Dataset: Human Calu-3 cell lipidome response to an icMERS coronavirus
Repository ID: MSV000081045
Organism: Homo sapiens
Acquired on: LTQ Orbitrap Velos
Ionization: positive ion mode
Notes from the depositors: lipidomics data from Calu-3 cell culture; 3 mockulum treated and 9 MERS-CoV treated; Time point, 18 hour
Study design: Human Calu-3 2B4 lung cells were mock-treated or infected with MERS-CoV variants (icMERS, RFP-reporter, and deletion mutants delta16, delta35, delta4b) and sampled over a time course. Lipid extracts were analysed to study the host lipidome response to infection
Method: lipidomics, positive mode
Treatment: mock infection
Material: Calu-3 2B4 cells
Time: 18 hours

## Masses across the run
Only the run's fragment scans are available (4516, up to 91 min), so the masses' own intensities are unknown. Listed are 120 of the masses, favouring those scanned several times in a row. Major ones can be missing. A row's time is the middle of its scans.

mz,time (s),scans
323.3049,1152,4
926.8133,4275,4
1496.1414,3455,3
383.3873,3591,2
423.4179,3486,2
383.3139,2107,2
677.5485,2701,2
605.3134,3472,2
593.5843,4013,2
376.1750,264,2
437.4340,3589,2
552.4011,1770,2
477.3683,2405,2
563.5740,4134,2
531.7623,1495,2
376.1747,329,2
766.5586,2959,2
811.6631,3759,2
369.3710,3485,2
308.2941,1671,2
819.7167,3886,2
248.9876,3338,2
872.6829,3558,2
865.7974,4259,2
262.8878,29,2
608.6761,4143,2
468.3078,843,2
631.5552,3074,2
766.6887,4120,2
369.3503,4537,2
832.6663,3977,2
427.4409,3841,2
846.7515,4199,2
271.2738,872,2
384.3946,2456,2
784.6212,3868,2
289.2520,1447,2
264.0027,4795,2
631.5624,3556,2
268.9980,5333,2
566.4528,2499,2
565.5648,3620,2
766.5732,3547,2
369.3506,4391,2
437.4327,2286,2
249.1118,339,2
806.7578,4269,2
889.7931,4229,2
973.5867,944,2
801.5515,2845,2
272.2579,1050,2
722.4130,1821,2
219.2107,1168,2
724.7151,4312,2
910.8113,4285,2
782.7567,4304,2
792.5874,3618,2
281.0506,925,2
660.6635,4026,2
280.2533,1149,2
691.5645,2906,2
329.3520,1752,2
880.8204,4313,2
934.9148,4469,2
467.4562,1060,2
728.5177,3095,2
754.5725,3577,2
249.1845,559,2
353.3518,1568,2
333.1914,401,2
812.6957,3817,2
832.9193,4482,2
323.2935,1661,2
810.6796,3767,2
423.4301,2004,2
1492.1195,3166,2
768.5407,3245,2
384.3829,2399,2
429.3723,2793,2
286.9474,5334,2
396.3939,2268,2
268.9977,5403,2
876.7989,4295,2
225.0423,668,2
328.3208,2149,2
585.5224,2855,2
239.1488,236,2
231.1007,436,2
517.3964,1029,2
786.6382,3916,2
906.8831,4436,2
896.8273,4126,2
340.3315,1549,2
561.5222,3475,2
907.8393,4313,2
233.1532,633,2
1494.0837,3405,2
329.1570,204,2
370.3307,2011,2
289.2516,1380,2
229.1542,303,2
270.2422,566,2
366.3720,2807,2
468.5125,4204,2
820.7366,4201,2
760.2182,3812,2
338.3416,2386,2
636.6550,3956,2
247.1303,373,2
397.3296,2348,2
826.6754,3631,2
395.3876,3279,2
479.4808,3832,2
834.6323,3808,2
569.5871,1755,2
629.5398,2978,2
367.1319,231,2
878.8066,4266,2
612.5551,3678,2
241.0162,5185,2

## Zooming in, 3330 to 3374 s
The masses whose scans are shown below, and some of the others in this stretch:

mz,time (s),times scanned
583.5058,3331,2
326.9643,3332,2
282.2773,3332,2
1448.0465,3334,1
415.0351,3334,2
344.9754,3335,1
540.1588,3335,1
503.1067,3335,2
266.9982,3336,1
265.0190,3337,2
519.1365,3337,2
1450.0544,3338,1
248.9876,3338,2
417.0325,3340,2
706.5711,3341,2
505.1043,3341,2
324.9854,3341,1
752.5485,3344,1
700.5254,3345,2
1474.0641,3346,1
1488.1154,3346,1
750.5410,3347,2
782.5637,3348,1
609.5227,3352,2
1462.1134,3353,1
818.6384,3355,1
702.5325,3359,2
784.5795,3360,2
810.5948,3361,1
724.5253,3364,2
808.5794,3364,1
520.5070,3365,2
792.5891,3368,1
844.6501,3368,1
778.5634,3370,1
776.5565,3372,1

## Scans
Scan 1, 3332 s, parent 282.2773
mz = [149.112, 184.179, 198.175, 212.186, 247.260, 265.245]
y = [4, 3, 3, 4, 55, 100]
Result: Best ion formula, uncertain: C18H36NO+. Some main peaks are unassigned, so the spectrum may be mixed.

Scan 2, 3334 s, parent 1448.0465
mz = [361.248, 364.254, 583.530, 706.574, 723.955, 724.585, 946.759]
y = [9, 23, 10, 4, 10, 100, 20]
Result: Best ion formula, uncertain: C82H149N2O14P2+. This ion alone may not settle the call. Some main peaks are unassigned, so the spectrum may be mixed.

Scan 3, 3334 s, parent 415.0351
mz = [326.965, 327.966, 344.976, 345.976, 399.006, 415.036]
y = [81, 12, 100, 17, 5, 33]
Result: Likely inorganic or metal-containing ion.

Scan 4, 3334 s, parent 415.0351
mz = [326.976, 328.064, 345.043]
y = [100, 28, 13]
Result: Likely inorganic or metal-containing ion. A better scan would help confirm this.

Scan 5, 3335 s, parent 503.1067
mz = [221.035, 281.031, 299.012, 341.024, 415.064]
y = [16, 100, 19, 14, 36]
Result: Likely siloxane background ion. A better scan would help confirm this.

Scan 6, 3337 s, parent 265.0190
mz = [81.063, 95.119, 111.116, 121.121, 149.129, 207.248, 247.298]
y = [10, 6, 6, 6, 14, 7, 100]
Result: Likely inorganic or metal-containing ion. A better scan would help confirm this.

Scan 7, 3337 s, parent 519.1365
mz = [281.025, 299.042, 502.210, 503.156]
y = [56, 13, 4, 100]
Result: Likely siloxane background ion. A better scan would help confirm this.

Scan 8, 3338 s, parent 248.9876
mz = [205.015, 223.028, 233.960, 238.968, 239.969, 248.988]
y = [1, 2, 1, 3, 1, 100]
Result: Likely inorganic or metal-containing ion. A better scan would help confirm this.

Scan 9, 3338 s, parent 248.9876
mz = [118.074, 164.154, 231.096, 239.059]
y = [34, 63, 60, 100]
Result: Likely inorganic or metal-containing ion. A better scan would help confirm this.

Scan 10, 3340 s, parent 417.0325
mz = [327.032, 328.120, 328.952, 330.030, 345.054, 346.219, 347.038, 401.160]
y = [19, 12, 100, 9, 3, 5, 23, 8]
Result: Likely inorganic or metal-containing ion. A better scan would help confirm this.

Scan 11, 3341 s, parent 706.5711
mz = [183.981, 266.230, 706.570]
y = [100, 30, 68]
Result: Best ion formula, uncertain: C39H81NO7P+. A better scan would help confirm this.

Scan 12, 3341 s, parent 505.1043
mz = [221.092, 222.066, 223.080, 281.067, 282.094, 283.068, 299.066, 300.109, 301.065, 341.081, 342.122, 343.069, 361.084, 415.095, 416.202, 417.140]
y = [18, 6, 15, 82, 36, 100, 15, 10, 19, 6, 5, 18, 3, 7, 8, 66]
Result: Likely siloxane background ion. A better scan would help confirm this.

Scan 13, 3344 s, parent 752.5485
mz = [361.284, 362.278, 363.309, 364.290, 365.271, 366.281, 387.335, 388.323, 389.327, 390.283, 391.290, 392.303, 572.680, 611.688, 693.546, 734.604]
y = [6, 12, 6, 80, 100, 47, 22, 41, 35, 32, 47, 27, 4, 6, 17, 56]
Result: Best ion formula, uncertain: C43H77NO7P+. What was isolated is the M+2 isotope of that ion.

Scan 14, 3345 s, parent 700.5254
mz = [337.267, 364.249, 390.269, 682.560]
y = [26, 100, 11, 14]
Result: Composition C39H75NO7P+; not identified further. Likely class: Glycerophospholipids. A better scan would help confirm this.
Fragment ions:
- 364.249 = C21H34NO4+

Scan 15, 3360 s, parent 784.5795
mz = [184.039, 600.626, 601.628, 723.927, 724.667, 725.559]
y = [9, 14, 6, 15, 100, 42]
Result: Best ion formula, uncertain: C44H83NO8P+. A better scan would help confirm this. Some main peaks are unassigned, so the spectrum may be mixed.

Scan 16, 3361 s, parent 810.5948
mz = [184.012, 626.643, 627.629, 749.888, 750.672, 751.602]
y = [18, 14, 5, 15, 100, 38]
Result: Best ion formula, uncertain: C46H85NO8P+. A better scan would help confirm this. Some main peaks are unassigned, so the spectrum may be mixed.

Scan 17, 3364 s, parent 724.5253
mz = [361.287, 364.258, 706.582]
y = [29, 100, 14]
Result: Best ion formula, uncertain: C41H75NO7P+.

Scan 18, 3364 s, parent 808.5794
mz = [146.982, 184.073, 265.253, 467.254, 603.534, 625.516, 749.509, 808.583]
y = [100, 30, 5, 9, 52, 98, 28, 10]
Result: Tentatively the lipid PC 36:2 (C44H84NO8P, [M+Na]+). A better scan would help confirm this.
Fragment ions:
- 808.583 = precursor
- 749.509 = C41H75NaO8P+ (loss of C3H9N)
- 603.534 = C39H71O4+
- 467.254 = C23H41NaO6P+
- 265.253 = C18H33O+
- 146.982 = C2H5NaO4P+

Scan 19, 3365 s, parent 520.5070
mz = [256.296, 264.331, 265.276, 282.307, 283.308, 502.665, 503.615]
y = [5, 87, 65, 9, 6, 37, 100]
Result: Composition C34H66NO2+; not identified further. A better scan would help confirm this. Some main peaks are unassigned, so the spectrum may be mixed.

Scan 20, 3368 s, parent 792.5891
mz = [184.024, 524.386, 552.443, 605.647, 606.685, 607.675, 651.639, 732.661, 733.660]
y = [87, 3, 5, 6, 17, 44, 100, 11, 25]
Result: Best ion formula, uncertain: C46H83NO7P+. A better scan would help confirm this. Some main peaks are unassigned, so the spectrum may be mixed.

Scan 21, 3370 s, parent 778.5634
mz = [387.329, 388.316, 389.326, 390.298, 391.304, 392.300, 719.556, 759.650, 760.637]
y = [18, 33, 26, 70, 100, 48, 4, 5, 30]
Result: Best ion formula, uncertain: C45H79NO7P+. What was isolated is the M+2 isotope of that ion.

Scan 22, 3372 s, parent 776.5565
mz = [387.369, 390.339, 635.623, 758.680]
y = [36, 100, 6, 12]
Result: Tentatively the lipid PE 40:5 (C45H80NO8P, [M+H-H2O]+). A better scan would help confirm this.

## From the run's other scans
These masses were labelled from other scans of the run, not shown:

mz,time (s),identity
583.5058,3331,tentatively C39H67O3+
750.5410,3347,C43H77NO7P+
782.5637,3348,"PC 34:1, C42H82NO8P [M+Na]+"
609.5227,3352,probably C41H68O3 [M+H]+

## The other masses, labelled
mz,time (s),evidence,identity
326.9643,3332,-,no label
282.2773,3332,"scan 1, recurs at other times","tentatively C18H36NO+ (the spectrum may be mixed) (perhaps background, or a peak's tail)"
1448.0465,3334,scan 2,tentatively C82H149N2O14P2+ (the spectrum may be mixed)
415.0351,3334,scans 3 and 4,probably an inorganic or metal-containing ion
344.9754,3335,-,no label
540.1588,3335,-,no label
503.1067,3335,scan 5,probably a siloxane background ion
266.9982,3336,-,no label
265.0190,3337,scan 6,probably an inorganic or metal-containing ion
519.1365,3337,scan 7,probably a siloxane background ion
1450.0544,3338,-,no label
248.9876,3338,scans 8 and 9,probably an inorganic or metal-containing ion
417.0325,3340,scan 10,probably an inorganic or metal-containing ion
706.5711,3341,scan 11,tentatively C39H81NO7P+
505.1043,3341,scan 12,probably a siloxane background ion
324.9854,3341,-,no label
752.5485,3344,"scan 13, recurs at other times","perhaps an isotope peak of C43H77NO7P+ (perhaps background, or a peak's tail)"
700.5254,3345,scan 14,probably C39H75NO7P+
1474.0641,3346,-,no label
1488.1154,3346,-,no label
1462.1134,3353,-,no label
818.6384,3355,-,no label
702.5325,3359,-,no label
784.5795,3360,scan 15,tentatively C44H83NO8P+ (the spectrum may be mixed)
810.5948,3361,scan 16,tentatively C46H85NO8P+ (the spectrum may be mixed)
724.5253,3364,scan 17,tentatively C41H75NO7P+
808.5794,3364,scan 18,"tentatively PC 36:2, C44H84NO8P [M+Na]+"
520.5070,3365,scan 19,probably C34H66NO2+ (the spectrum may be mixed)
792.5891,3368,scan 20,tentatively C46H83NO7P+ (the spectrum may be mixed)
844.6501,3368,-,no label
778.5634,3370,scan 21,perhaps an isotope peak of C45H79NO7P+
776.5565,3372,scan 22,"tentatively PE 40:5, C45H80NO8P [M+H-H2O]+"